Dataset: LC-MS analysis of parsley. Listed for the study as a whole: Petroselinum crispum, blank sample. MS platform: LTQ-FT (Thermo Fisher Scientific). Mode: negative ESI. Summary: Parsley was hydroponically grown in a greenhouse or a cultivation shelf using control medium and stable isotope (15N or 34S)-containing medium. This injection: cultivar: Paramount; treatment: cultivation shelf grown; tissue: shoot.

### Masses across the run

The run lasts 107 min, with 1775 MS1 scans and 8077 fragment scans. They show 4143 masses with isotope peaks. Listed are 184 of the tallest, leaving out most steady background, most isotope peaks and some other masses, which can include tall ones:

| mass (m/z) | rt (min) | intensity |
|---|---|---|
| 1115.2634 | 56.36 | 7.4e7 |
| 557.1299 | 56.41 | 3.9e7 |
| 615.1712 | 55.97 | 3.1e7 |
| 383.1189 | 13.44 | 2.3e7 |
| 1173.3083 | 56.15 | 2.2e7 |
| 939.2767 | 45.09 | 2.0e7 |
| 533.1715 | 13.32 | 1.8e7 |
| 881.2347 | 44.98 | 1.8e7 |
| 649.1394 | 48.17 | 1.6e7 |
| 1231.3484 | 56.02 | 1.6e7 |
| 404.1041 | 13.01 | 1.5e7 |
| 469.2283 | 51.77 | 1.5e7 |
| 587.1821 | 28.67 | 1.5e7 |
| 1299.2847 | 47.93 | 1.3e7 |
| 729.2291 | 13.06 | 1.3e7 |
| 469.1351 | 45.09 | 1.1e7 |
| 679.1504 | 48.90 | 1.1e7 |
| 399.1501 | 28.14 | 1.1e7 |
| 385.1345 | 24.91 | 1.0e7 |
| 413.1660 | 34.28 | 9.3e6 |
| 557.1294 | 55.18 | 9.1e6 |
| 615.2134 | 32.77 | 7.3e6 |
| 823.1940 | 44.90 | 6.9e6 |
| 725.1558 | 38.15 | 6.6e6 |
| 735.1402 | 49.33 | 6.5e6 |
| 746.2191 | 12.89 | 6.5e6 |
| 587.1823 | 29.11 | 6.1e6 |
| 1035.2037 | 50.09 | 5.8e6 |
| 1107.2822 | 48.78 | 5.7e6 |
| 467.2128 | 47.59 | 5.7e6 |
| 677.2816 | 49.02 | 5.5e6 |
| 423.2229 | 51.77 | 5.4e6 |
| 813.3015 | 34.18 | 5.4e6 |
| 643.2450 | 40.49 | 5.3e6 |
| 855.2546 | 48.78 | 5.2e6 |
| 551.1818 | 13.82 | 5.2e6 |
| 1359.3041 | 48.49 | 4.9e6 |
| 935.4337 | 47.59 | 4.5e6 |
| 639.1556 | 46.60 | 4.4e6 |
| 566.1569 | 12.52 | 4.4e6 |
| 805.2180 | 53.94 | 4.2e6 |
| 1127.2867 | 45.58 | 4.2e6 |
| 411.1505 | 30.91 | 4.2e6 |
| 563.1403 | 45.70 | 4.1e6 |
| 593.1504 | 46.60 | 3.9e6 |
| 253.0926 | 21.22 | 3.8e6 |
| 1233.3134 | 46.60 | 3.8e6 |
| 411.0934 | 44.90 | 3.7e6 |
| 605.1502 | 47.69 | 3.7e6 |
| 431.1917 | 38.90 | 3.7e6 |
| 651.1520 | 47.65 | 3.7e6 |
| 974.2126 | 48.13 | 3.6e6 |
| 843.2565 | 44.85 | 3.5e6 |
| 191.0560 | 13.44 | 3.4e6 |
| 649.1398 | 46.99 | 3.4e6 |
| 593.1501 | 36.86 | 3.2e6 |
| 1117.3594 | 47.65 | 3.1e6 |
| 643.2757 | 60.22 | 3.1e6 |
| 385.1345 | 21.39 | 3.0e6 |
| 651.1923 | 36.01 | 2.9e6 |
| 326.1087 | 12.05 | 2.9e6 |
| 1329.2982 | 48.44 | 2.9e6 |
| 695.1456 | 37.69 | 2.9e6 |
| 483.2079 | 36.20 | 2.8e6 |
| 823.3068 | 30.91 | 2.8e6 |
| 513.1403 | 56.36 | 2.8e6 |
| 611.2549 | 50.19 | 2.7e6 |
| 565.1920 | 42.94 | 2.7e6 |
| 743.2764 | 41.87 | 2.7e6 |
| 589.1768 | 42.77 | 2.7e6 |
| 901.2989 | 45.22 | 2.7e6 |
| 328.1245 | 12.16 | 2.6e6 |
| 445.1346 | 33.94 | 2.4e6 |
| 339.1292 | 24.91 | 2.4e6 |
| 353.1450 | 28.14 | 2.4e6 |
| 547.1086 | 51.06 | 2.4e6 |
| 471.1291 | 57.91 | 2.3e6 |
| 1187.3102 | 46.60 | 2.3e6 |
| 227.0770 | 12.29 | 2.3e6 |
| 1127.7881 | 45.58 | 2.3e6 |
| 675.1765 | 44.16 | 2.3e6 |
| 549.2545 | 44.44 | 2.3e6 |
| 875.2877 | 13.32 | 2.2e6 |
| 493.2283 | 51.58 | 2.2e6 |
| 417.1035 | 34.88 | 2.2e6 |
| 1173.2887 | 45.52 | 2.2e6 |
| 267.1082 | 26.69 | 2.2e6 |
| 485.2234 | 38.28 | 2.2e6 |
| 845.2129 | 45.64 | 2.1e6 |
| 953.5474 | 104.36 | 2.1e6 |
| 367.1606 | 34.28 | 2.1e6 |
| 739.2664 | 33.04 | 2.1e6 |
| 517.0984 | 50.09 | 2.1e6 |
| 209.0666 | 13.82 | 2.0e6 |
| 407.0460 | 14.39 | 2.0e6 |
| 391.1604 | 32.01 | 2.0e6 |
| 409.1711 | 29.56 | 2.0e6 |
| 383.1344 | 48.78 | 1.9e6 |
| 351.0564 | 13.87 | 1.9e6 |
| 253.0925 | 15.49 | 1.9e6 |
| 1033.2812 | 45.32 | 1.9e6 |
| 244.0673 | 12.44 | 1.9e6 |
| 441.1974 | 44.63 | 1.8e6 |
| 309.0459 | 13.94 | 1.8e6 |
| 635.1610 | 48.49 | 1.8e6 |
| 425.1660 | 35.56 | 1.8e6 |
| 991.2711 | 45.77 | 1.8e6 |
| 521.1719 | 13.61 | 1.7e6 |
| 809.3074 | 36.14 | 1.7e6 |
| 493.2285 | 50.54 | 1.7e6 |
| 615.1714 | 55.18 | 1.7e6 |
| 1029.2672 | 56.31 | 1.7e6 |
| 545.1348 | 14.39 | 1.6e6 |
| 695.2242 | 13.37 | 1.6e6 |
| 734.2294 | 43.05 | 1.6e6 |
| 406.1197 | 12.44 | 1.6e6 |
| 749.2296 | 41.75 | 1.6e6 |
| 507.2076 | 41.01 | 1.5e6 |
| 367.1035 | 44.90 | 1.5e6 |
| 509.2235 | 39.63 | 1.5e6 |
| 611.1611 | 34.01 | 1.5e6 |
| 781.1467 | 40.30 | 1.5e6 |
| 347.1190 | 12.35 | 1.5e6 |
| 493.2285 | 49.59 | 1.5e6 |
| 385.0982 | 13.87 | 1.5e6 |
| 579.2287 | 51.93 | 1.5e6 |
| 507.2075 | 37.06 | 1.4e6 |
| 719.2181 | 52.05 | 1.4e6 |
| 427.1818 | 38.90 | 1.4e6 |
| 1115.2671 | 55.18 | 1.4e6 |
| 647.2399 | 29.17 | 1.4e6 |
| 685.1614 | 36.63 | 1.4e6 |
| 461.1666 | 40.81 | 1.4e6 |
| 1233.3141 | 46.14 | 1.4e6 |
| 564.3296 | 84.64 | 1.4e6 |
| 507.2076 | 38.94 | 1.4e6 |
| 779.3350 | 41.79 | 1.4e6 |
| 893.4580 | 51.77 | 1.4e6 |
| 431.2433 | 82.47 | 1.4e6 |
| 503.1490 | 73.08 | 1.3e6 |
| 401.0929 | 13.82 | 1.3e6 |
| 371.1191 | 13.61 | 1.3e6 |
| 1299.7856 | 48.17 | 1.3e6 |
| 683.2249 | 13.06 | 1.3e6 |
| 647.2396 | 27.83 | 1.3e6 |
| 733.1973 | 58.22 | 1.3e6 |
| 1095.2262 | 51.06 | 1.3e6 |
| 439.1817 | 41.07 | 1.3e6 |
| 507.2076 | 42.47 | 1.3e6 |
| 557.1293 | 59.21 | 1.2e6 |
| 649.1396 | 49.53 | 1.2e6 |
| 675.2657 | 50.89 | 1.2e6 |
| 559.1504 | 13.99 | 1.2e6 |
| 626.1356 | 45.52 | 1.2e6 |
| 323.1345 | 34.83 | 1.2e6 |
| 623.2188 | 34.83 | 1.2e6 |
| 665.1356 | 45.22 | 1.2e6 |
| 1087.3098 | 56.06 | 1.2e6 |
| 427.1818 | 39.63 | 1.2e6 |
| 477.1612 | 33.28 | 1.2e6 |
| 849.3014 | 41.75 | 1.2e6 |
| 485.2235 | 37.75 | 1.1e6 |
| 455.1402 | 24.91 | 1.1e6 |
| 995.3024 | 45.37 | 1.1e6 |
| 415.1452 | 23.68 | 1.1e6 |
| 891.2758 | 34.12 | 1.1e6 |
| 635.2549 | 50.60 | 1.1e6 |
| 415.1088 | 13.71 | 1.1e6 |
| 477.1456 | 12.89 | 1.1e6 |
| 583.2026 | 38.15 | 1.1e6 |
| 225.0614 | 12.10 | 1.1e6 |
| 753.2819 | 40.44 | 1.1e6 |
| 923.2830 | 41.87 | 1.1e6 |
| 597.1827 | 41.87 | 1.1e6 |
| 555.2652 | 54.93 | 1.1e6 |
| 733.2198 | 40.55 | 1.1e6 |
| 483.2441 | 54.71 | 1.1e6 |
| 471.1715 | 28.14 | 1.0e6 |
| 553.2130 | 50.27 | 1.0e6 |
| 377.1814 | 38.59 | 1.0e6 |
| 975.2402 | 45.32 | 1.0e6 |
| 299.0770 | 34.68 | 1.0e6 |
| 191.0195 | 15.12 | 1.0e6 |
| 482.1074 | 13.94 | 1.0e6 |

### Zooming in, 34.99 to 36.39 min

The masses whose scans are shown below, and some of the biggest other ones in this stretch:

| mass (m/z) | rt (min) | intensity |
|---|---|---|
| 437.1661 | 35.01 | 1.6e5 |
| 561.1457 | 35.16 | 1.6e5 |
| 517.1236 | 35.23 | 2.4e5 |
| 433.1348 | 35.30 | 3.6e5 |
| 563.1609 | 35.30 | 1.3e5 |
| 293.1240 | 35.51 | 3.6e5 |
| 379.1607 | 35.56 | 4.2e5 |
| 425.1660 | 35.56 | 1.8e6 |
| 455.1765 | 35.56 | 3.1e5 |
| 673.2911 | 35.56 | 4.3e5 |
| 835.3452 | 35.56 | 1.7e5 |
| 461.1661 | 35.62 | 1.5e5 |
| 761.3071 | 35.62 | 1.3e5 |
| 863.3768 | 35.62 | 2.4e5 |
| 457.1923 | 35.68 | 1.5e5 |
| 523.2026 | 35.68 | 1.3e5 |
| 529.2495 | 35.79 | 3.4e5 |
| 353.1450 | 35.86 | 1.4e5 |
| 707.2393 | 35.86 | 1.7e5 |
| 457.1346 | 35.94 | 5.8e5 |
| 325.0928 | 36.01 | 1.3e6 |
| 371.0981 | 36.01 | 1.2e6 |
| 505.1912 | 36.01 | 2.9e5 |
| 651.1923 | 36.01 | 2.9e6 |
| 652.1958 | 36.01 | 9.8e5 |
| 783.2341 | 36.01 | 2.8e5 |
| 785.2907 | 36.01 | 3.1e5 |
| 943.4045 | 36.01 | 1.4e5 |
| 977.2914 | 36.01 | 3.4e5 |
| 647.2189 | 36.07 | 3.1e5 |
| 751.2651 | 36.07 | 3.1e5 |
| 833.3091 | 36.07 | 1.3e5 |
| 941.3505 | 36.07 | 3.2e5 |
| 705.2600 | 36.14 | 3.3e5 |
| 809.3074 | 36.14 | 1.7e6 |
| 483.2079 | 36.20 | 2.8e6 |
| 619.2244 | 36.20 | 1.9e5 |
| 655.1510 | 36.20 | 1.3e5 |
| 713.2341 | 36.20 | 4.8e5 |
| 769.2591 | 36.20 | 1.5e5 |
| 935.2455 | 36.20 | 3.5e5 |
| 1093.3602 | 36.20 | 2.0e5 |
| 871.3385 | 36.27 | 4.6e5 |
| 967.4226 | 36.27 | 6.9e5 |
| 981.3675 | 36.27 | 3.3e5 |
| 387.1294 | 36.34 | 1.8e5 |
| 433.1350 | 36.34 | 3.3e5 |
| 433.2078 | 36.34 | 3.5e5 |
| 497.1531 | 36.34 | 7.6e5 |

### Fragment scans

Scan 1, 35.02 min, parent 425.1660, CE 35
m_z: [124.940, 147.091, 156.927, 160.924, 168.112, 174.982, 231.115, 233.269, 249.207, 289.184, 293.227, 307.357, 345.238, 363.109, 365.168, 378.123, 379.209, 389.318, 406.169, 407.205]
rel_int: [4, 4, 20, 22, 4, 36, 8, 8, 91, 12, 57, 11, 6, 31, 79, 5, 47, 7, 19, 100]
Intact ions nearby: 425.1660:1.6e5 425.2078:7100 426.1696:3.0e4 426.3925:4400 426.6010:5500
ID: Ion formula probably C17H29O12-. A better scan would help confirm this. Much of the strong signal is not assigned to this ion.

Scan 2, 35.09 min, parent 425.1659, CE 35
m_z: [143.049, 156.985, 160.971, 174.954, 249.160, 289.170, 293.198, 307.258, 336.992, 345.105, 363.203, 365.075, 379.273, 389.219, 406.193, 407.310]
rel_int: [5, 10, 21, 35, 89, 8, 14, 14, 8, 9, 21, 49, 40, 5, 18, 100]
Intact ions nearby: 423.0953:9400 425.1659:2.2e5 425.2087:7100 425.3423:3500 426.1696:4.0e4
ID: Ion formula probably C17H29O12-. A better scan would help confirm this. Much of the strong signal is not assigned to this ion.

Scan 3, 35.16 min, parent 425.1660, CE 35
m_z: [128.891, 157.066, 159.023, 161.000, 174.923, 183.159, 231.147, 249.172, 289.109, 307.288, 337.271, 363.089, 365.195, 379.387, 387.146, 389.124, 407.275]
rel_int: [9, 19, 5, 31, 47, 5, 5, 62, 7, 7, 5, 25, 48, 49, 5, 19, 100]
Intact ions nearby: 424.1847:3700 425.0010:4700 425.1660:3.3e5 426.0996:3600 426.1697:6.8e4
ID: Composition C17H29O12-; not identified further. A better scan would help confirm this. Much of the strong signal is not assigned to this ion.

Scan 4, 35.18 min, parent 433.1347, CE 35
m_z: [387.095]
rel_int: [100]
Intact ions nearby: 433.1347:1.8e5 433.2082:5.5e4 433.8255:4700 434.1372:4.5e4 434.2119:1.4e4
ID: Ion formula probably C18H25O12-. A better scan would help confirm this. Estimated probability 0.80.
Annotated peaks: 387.095 C16H19O11- (loss of C2H6O)

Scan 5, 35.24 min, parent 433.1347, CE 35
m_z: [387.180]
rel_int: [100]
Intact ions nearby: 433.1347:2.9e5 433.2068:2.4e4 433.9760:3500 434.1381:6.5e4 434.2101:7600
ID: Ion formula probably C18H25O12-. A better scan would help confirm this. Much of the strong signal is not assigned to this ion.

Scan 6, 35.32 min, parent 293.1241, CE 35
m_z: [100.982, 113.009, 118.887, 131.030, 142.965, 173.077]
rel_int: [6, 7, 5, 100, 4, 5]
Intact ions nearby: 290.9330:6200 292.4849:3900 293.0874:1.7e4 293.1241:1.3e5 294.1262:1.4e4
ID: Composition C12H21O8-; not identified further. A better scan would help confirm this. Much of the strong signal is not assigned to this ion.

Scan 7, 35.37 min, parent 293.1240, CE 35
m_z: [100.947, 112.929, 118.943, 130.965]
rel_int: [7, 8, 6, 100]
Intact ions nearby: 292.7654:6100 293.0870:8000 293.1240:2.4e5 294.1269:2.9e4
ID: Composition C12H21O8-; not identified further. A better scan would help confirm this. Much of the strong signal is not assigned to this ion.

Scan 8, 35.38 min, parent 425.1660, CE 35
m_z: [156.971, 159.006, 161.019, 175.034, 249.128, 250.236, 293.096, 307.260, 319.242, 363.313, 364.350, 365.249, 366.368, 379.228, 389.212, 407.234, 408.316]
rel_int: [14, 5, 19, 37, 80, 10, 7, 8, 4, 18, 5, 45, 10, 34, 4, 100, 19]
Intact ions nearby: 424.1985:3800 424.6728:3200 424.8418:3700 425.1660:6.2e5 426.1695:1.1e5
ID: Ion formula probably C17H29O12-. This ion alone may not settle the call. Much of the strong signal is not assigned to this ion.

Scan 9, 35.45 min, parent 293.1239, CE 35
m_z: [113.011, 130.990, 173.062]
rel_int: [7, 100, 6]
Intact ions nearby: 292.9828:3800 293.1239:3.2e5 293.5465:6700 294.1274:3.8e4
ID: Composition C12H21O8-; not identified further. A better scan would help confirm this. Much of the strong signal is not assigned to this ion.

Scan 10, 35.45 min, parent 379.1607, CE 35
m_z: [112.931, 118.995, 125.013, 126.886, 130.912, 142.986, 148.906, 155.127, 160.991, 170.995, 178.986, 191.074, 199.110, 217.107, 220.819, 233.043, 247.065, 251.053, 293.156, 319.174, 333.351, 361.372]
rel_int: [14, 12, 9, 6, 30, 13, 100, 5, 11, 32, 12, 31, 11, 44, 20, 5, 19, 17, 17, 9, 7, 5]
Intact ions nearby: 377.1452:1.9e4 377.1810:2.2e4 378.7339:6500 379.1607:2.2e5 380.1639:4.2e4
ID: Ion formula probably C16H27O10-. This ion alone may not settle the call. Much of the strong signal is not assigned to this ion.

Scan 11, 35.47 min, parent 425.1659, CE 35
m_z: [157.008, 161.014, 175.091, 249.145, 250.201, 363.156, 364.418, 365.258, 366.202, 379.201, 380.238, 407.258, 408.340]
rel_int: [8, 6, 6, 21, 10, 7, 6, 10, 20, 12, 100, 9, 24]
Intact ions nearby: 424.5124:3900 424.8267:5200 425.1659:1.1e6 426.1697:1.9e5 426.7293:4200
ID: Ion formula probably C17H29O12-. A better scan would help confirm this. Much of the strong signal is not assigned to this ion.

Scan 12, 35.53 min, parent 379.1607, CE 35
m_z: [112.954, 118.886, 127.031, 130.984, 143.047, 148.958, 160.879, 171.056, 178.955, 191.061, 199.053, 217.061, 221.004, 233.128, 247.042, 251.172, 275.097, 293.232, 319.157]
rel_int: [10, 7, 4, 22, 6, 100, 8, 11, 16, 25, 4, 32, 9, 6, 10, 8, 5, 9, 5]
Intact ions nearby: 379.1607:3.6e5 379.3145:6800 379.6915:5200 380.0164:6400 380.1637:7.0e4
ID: Ion formula probably C16H27O10-. This ion alone may not settle the call. Much of the strong signal is not assigned to this ion.

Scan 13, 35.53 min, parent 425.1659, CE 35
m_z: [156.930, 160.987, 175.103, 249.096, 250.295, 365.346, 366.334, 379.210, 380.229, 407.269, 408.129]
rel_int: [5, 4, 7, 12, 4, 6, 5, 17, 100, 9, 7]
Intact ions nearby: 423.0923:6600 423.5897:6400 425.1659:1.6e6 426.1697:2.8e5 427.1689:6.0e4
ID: Composition C17H29O12-; not identified further. This ion alone may not settle the call. Much of the strong signal is not assigned to this ion.

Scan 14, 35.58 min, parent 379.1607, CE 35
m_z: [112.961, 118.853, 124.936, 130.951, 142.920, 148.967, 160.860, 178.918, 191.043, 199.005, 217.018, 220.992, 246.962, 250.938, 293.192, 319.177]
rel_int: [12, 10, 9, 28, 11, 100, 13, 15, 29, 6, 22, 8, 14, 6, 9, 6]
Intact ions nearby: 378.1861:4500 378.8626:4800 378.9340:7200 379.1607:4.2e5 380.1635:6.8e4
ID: Ion formula probably C16H27O10-. This ion alone may not settle the call. Much of the strong signal is not assigned to this ion.

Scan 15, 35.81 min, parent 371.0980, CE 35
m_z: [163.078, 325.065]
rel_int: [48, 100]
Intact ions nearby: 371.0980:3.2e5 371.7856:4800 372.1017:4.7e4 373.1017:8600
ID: Ion formula probably C16H19O10-. A better scan would help confirm this. Much of the strong signal is not assigned to this ion.

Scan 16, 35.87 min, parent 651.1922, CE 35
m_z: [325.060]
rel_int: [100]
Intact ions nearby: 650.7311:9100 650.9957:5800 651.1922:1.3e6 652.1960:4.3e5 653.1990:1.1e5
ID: Ion formula probably C30H35O16-. A better scan would help confirm this.

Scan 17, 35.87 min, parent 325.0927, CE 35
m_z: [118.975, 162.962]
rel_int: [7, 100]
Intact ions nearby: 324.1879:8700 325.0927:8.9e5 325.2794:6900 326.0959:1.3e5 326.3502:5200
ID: Ion formula probably C15H17O8-. This ion alone may not settle the call. Much of the strong signal is not assigned to this ion.

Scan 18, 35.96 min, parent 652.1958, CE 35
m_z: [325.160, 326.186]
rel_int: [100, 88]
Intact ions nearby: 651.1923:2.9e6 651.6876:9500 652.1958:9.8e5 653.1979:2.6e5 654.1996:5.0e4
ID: Ion formula probably C30H35O16-. The selected precursor is its M+1 isotope peak. Estimated probability 0.79.

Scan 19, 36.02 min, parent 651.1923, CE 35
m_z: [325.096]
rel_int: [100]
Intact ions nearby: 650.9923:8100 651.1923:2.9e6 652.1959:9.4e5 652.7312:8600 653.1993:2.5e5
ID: Ion formula probably C30H35O16-. A better scan would help confirm this.

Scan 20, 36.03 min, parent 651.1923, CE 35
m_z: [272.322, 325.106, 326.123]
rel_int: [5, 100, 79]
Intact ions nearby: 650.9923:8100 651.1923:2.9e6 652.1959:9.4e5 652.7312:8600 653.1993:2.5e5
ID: Ion formula probably C30H35O16-.

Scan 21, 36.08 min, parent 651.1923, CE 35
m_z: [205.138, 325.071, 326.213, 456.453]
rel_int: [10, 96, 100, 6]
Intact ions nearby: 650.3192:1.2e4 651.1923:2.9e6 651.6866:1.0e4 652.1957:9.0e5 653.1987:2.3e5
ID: Ion formula probably C30H35O16-. Much of the strong signal is not assigned to this ion.

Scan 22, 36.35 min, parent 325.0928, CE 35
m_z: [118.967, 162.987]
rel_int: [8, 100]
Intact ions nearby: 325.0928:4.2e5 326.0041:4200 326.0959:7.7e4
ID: Ion formula probably C15H17O8-. This ion alone may not settle the call.

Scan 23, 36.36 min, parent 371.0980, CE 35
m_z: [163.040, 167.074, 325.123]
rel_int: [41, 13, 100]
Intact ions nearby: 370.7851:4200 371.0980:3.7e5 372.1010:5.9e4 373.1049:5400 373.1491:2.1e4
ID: Ion formula probably C16H19O10-. A better scan would help confirm this. Much of the strong signal is not assigned to this ion.

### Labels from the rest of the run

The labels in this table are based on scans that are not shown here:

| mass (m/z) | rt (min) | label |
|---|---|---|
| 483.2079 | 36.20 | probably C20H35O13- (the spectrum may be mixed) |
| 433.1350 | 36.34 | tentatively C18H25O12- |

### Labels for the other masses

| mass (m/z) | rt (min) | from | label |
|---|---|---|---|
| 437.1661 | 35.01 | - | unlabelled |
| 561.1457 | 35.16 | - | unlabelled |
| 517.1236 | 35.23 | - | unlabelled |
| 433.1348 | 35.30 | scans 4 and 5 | tentatively C18H25O12- |
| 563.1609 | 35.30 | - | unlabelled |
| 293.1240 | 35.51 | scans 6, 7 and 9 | probably C12H21O8- (the spectrum may be mixed) |
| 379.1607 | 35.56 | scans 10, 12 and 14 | tentatively C16H27O10- (the spectrum may be mixed) |
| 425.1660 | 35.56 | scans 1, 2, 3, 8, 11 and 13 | tentatively C17H29O12- (the spectrum may be mixed) |
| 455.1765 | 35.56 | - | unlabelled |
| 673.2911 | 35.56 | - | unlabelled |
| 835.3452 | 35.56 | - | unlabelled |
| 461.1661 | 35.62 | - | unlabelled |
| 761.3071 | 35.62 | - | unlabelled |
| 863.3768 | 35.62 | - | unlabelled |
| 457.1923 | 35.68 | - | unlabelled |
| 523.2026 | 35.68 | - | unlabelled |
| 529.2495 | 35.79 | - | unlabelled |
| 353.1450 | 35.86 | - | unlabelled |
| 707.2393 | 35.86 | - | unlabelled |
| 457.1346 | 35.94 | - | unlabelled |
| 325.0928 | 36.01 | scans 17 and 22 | tentatively C15H17O8- (the spectrum may be mixed) |
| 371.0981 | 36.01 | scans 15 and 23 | tentatively C16H19O10- (the spectrum may be mixed) |
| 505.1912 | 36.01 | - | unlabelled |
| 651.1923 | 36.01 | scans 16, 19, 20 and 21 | tentatively C30H35O16- |
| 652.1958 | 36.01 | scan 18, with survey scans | probably an isotope peak of 651.1923 |
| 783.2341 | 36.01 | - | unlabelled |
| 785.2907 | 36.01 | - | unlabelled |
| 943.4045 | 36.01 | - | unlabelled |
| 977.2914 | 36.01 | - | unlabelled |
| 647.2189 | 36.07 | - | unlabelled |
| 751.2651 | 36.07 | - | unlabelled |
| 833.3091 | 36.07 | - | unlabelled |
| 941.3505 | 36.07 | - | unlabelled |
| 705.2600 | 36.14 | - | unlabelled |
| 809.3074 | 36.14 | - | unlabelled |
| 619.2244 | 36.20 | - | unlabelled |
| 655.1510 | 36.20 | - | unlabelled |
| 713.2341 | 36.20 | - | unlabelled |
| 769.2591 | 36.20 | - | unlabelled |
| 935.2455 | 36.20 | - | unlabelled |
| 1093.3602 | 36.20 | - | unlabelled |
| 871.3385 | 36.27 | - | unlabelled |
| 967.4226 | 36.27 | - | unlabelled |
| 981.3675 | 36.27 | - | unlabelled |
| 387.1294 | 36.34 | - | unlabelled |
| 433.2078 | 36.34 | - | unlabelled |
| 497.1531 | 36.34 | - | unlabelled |